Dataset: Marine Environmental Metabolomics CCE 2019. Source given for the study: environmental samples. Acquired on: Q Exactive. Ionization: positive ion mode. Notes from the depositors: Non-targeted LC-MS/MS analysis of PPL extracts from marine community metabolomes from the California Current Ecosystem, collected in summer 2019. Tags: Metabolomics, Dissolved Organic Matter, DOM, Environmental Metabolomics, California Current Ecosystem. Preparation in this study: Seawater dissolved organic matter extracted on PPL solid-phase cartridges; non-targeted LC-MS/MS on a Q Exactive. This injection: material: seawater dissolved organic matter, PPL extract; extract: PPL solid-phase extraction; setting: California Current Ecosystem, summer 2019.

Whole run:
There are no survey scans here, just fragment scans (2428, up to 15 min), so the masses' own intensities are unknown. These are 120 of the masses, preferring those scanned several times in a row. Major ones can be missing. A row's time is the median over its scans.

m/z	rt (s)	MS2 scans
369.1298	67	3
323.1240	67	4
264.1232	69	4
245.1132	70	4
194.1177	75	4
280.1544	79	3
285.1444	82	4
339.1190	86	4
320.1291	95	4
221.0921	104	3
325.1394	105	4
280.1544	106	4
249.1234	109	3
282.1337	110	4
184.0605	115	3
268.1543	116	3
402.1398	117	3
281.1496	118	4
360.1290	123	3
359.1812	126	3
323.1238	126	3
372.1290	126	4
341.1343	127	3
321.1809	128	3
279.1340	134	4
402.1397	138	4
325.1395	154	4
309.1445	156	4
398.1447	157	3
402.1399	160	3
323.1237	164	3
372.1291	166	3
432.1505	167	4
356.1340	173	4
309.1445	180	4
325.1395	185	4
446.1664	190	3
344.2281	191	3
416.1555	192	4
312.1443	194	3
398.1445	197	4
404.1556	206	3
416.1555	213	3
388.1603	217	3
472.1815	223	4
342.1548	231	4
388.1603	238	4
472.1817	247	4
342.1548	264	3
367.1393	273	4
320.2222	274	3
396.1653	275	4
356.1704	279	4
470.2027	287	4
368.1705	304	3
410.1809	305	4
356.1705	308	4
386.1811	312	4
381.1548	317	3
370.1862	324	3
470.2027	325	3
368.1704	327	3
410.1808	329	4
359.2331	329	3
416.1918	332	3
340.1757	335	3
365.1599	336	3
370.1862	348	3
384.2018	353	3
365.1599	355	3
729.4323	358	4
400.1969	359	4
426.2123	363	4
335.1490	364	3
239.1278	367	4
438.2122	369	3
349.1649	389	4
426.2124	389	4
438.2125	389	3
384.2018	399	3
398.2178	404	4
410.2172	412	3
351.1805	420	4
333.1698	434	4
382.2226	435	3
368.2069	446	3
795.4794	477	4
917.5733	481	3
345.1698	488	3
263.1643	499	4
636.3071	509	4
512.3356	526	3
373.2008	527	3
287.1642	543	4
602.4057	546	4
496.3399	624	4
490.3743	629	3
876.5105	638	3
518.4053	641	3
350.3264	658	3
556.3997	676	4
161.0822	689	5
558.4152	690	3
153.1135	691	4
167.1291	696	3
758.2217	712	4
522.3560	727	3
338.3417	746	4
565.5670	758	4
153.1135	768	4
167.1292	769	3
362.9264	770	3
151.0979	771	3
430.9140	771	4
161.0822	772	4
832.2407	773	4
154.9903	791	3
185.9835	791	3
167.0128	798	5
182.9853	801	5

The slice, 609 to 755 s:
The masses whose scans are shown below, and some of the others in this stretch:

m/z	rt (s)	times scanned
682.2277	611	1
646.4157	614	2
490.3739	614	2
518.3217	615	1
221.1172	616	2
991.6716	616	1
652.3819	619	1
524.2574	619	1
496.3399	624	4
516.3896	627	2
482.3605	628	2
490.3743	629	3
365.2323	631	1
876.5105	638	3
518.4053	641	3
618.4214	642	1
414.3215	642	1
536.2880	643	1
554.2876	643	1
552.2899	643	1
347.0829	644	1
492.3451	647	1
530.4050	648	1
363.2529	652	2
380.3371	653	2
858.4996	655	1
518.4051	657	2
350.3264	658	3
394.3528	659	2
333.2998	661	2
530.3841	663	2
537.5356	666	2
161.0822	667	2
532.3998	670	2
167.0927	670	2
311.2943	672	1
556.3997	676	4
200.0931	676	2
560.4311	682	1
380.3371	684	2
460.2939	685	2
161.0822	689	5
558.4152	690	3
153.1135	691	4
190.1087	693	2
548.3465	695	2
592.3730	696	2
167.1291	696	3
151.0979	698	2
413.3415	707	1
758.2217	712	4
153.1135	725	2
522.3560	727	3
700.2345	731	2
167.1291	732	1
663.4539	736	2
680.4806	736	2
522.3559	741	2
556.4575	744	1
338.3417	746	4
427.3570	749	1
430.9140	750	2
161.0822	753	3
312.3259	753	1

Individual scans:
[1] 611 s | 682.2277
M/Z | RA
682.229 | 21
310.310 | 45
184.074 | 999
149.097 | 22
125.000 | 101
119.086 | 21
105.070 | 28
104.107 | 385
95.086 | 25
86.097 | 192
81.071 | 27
Small ions: 104.107 C5H14NO+, 86.097 C5H12N+. Possible markers: 104.107 (choline).

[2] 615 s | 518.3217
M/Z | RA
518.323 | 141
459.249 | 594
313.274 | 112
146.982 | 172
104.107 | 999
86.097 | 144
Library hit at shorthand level: LPC 16:0 | C24H50NO7P | [M+Na]+.
Fragment ions: 86.097: C5H12N+ | 104.107: C5H14NO+ | 146.982: C2H5NaO4P+ | 459.249: C21H41NaO7P+ (C3H9N lost) | 518.323: C24H50NNaO7P+ precursor

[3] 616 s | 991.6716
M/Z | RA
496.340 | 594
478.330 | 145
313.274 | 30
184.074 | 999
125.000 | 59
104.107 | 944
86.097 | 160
Appears at about the same time as scan 2, and the two masses fit one molecule, C24H50NO7P, as [M+Na]+ there and [2M+H]+ here. The ion is then C48H101N2O14P2+.
Fragment ions: 86.097: C5H12N+ | 104.107: C5H14NO+ | 125.000: C2H6O4P+ | 184.074: C5H15NO4P+ | 478.330: C24H49NO6P+

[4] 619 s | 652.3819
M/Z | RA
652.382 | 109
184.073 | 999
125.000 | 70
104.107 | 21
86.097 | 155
Best ion formula, uncertain: C31H59NO11P+.
Fragment ions: 86.097: C5H12N+ | 125.000: C2H6O4P+ | 184.073: C5H15NO4P+ | 652.382: C31H59NO11P+ precursor

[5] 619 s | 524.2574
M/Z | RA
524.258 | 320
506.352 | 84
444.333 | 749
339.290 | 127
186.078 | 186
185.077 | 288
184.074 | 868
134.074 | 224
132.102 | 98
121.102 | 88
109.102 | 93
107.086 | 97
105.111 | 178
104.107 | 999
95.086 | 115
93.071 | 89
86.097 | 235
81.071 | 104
Small ions: 132.102 C6H14NO2+, 121.102 C9H13+, 109.102 C8H13+, 107.086 C8H11+, 104.107 C5H14NO+, 95.086 C7H11+, 93.071 C7H9+, 86.097 C5H12N+, 81.071 C6H9+. Possible markers: 104.107 (choline).

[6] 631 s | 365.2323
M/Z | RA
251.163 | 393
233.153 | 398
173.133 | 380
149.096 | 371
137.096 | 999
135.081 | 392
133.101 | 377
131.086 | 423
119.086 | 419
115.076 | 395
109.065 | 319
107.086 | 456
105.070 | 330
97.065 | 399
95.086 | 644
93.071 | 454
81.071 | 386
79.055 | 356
Likely formula C21H32O5 ([M+H]+, ion C21H33O5+). (p = 0.91).
Fragment ions: 79.055: C6H7+ | 81.071: C6H9+ | 93.071: C7H9+ | 95.086: C7H11+ | 97.065: C6H9O+ | 105.070: C8H9+ | 107.086: C8H11+ | 109.065: C7H9O+ | 115.076: C6H11O2+ | 119.086: C9H11+ | 131.086: C10H11+ | 135.081: C9H11O+ | 137.096: C9H13O+ | 149.096: C10H13O+ | 173.133: C13H17+

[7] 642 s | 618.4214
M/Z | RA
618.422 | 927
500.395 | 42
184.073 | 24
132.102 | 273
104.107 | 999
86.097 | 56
Small ions: 132.102 C6H14NO2+, 104.107 C5H14NO+, 86.097 C5H12N+. Possible markers: 104.107 (choline). Candidate ion formulas, none certain: C32H60NO10+, score 0.80.

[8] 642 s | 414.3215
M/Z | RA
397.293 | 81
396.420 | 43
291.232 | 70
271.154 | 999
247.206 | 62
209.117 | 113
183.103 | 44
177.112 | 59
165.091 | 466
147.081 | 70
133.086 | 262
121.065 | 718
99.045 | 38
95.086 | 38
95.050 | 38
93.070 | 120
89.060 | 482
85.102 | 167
Likely formula C23H40O5 ([M+NH4]+, ion C23H44NO5+). (p = 0.99).
Fragment ions: 85.102: C6H13+ | 93.070: C7H9+ | 121.065: C8H9O+ | 147.081: C10H11O+ | 165.091: C10H13O2+ | 183.103: C10H15O3+ | 209.117: C12H17O3+ | 271.154: C14H23O5+

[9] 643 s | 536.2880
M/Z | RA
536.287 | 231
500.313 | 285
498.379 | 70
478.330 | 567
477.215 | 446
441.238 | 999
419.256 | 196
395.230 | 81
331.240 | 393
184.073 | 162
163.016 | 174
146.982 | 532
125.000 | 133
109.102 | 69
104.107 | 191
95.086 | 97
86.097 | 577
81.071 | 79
Mass differences fit HCl to 500.313. Small ions: 109.102 C8H13+, 104.107 C5H14NO+, 95.086 C7H11+, 86.097 C5H12N+, 81.071 C6H9+. Possible markers: 104.107 (choline).

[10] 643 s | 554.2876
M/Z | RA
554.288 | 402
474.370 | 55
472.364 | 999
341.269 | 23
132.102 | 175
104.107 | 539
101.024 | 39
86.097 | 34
Small ions: 132.102 C6H14NO2+, 104.107 C5H14NO+. Possible markers: 104.107 (choline).

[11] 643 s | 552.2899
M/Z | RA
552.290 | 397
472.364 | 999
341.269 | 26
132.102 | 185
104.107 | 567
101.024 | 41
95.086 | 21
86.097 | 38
Small ions: 132.102 C6H14NO2+, 104.107 C5H14NO+. Possible markers: 104.107 (choline).

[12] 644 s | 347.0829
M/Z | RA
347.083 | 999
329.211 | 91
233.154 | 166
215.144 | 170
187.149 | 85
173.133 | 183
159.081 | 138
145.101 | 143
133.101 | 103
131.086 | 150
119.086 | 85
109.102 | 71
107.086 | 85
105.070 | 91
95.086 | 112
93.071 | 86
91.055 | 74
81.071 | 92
Small ions: 131.086 C10H11+, 119.086 C9H11+, 109.102 C8H13+, 107.086 C8H11+, 105.070 C8H9+, 95.086 C7H11+, 93.071 C7H9+, 91.055 C7H7+, 81.071 C6H9+. Possible markers: 91.055 (benzyl or tropylium).

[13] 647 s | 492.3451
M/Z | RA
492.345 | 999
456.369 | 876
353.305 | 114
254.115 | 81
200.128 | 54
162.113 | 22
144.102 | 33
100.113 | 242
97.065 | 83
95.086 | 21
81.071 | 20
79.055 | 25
Small ions: 100.113 C6H14N+, 97.065 C6H9O+.

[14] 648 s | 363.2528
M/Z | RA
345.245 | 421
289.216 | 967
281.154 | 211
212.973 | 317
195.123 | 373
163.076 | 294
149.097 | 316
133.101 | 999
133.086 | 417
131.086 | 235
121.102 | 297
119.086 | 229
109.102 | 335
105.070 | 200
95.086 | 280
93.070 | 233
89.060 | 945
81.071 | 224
Likely formula C22H34O4 ([M+H]+, ion C22H35O4+). (p = 0.83).
Fragment ions: 81.071: C6H9+ | 93.070: C7H9+ | 95.086: C7H11+ | 105.070: C8H9+ | 109.102: C8H13+ | 119.086: C9H11+ | 121.102: C9H13+ | 131.086: C10H11+ | 149.097: C10H13O+ | 163.076: C10H11O2+ | 345.245: C22H33O3+ (H2O lost)

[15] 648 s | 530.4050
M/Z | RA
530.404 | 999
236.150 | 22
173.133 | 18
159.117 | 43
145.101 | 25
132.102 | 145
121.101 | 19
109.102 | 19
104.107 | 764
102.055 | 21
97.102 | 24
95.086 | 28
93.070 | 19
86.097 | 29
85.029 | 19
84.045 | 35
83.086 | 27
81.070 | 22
Ion formula C29H56NO7+; adduct and structure open. (p = 0.99).
Structure candidates for C29H55NO7 [M+H]+, most likely first: CCCCCCCCCC=CCCCCCCCC(=O)OCC(O)COC(OCC[N+](C)(C)C)C(=O)[O-]: 25% | not listed: 75%
Fragment ions: 84.045: C4H6NO+ | 104.107: C5H14NO+ | 132.102: C6H14NO2+ | 159.117: C12H15+ | 530.404: C29H56NO7+ precursor

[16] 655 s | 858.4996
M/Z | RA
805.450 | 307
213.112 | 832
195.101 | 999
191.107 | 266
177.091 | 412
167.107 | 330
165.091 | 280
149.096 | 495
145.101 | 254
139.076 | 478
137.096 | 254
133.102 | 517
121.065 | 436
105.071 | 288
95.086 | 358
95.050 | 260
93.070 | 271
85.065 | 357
Likely formula C47H68O13 ([M+NH4]+, ion C47H72NO13+). (p = 0.99).
Fragment ions: 85.065: C5H9O+ | 93.070: C7H9+ | 95.050: C6H7O+ | 95.086: C7H11+ | 105.071: C8H9+ | 121.065: C8H9O+ | 137.096: C9H13O+ | 139.076: C8H11O2+ | 149.096: C10H13O+ | 165.091: C10H13O2+ | 167.107: C10H15O2+ | 177.091: C11H13O2+ | 191.107: C12H15O2+ | 195.101: C11H15O3+

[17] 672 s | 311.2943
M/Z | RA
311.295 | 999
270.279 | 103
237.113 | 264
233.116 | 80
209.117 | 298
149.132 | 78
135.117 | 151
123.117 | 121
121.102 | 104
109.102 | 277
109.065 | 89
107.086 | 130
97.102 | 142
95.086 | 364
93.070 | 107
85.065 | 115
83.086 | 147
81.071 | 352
Ion formula C20H39O2+; adduct and structure open. (p = 0.94).
Fragment ions: 81.071: C6H9+ | 83.086: C6H11+ | 85.065: C5H9O+ | 93.070: C7H9+ | 95.086: C7H11+ | 97.102: C7H13+ | 107.086: C8H11+ | 109.065: C7H9O+ | 109.102: C8H13+ | 121.102: C9H13+ | 123.117: C9H15+ | 135.117: C10H15+ | 149.132: C11H17+ | 311.295: C20H39O2+ precursor

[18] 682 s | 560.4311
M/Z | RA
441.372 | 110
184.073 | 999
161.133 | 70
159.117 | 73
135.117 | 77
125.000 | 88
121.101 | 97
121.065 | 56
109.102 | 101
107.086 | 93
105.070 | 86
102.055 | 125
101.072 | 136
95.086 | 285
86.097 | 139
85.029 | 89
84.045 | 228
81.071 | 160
Small ions: 161.133 C12H17+, 159.117 C12H15+, 135.117 C10H15+, 121.101 C9H13+, 121.065 C8H9O+, 109.102 C8H13+, 107.086 C8H11+, 105.070 C8H9+, 102.055 C4H8NO2+, 101.072 C4H9N2O+, 95.086 C7H11+, 86.097 C5H12N+, 85.029 C4H5O2+, 84.045 C4H6NO+, 81.071 C6H9+. Possible markers: 84.045 (glutamate or glutamine fragment).

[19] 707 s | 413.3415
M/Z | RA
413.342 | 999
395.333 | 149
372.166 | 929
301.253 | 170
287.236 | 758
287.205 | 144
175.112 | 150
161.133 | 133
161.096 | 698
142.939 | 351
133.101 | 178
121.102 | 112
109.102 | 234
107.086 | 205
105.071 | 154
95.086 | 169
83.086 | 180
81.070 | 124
Likely formula C28H44O2 ([M+H]+, ion C28H45O2+). (p = 0.72).
Structure candidates for C28H44O2 [M+H]+, most likely first: 1alpha-hydroxyvitamin D2, C=C1C(=CC=C2CCCC3(C)C2CCC3C(C)C=CC(C)C(C)C)CC(O)CC1O: 32% | zymosterol intermediate 1b, CC(C)=CCCC(C)C1CCC2C3=C(CCC21C)C1(C)CCC(O)C(C=O)C1CC3: 10% | 25-hydroxyvitamin D2, C=C1CCC(O)CC1=CC=C1CCCC2(C)C1CCC2C(C)C=CC(C)C(C)(C)O: 9% | not listed: 49%
Fragment ions: 81.070: C6H9+ | 83.086: C6H11+ | 95.086: C7H11+ | 105.071: C8H9+ | 107.086: C8H11+ | 109.102: C8H13+ | 121.102: C9H13+ | 161.096: C11H13O+ | 161.133: C12H17+ | 175.112: C12H15O+ | 395.333: C28H43O+ (H2O lost) | 413.342: C28H45O2+ precursor

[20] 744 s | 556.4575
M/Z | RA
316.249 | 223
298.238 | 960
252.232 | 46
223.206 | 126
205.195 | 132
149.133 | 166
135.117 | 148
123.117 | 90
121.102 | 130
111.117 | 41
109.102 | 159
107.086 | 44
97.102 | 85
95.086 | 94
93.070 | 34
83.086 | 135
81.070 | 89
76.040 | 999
Likely formula C32H61NO6 ([M+H]+, ion C32H62NO6+). (p = 0.98). Likely class: Carboxylic acids and derivatives.
Structure candidates for C32H61NO6 [M+H]+, most likely first: CC(C)CCCCCCCCCC(O)CC(=O)OC(CCCCCCCCCC(C)C)CC(=O)NCC(=O)O (in silico): 14% | not listed: 86%
Fragment ions: 76.040: C2H6NO2+ | 81.070: C6H9+ | 83.086: C6H11+ | 95.086: C7H11+ | 97.102: C7H13+ | 107.086: C8H11+ | 109.102: C8H13+ | 111.117: C8H15+ | 121.102: C9H13+ | 123.117: C9H15+ | 135.117: C10H15+ | 149.133: C11H17+ | 205.195: C15H25+ | 223.206: C15H27O+ | 316.249: C17H34NO4+

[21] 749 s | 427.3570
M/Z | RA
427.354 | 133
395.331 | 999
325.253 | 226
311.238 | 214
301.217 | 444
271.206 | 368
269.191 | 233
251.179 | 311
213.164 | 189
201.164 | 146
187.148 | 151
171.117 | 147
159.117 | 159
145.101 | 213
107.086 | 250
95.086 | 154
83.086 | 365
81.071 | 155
Ion formula C29H47O2+; adduct and structure open. (p = 1.00). Likely class: Steroids and steroid derivatives.
Fragment ions: 81.071: C6H9+ | 83.086: C6H11+ | 95.086: C7H11+ | 107.086: C8H11+ | 159.117: C12H15+ | 171.117: C13H15+ | 187.148: C14H19+ | 201.164: C15H21+ | 213.164: C16H21+ | 269.191: C19H25O+ | 271.206: C19H27O+ | 301.217: C20H29O2+ | 311.238: C22H31O+ | 395.331: C28H43O+ (CH4O lost) | 427.354: C29H47O2+ precursor

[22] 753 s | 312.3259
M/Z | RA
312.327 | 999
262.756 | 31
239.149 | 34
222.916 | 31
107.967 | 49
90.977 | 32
Best ion formula, uncertain: C20H42NO+.

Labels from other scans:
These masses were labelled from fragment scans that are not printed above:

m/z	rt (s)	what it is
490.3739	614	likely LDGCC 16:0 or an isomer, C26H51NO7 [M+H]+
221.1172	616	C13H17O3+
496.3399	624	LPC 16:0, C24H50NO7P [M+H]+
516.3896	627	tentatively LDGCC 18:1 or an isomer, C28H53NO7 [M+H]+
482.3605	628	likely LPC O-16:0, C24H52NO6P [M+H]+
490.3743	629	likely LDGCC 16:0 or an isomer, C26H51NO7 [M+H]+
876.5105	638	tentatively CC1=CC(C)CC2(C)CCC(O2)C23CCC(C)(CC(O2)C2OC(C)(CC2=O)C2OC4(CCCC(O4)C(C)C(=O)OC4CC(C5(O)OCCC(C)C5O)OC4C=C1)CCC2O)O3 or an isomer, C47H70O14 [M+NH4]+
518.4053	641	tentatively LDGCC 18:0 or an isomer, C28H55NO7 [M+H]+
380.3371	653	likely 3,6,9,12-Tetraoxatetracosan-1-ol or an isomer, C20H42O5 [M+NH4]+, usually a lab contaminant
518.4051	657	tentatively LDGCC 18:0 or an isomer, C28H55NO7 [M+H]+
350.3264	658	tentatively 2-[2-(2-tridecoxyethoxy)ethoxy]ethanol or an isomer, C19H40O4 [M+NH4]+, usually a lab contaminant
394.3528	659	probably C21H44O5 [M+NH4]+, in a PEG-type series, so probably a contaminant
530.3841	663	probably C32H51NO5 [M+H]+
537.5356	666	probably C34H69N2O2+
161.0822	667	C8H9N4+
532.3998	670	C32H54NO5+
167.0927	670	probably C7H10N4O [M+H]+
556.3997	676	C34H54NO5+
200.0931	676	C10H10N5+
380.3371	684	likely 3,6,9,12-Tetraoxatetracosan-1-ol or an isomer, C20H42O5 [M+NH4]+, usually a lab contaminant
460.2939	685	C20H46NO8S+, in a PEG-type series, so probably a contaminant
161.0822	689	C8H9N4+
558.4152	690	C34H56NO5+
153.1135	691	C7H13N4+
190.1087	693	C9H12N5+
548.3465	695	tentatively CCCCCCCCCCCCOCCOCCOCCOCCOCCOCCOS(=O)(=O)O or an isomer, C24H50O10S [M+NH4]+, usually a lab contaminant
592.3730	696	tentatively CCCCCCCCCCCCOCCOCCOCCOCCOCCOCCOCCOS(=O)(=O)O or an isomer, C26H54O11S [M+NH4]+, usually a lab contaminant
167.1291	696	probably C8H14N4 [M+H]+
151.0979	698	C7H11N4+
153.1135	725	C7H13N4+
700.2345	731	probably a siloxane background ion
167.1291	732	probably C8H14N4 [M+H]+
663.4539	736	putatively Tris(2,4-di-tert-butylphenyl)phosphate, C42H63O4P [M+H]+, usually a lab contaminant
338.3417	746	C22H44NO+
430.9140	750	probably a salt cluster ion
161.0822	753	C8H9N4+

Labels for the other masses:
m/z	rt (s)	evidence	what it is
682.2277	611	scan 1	unknown
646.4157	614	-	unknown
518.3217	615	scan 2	putatively LPC 16:0, C24H50NO7P [M+Na]+
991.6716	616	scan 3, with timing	probably [2M+H]+ of the molecule that gives 518.3217 (putatively LPC 16:0)
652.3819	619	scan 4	tentatively C31H59NO11P+
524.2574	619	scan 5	unknown
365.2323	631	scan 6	probably C21H32O5 [M+H]+
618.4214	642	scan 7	unknown
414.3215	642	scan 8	probably C23H40O5 [M+NH4]+, in a PEG-type series, so probably a contaminant
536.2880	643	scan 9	unknown
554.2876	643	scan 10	unknown
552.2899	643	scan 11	unknown
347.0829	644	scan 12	unknown
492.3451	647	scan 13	unknown
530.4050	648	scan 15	C29H56NO7+
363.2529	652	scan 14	probably C22H34O4 [M+H]+
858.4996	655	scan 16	probably C47H68O13 [M+NH4]+
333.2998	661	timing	probably [M+H]+ of the molecule that gives 350.3264 (tentatively 2-[2-(2-tridecoxyethoxy)ethoxy]ethanol or an isomer), usually a lab contaminant
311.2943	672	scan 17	C20H39O2+
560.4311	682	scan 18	unknown
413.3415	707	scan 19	probably C28H44O2 [M+H]+
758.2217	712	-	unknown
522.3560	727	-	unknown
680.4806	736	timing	probably [M+NH4]+ of the molecule that gives 663.4539 (putatively Tris(2,4-di-tert-butylphenyl)phosphate), usually a lab contaminant
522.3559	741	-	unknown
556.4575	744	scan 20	probably C32H61NO6 [M+H]+
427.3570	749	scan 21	C29H47O2+
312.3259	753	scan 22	tentatively C20H42NO+

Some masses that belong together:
- At 615 s, 2 masses probably come from one molecule, putatively LPC 16:0 (C24H50NO7P): 518.3217 [M+Na]+ and 991.6716 [2M+H]+.
- At 658 s, 2 masses probably come from one molecule, tentatively 2-[2-(2-tridecoxyethoxy)ethoxy]ethanol or an isomer (C19H40O4), usually a lab contaminant: 350.3264 [M+NH4]+ and 333.2998 [M+H]+.
- At 736 s, 2 masses probably come from one molecule, putatively Tris(2,4-di-tert-butylphenyl)phosphate (C42H63O4P), usually a lab contaminant: 663.4539 [M+H]+ and 680.4806 [M+NH4]+.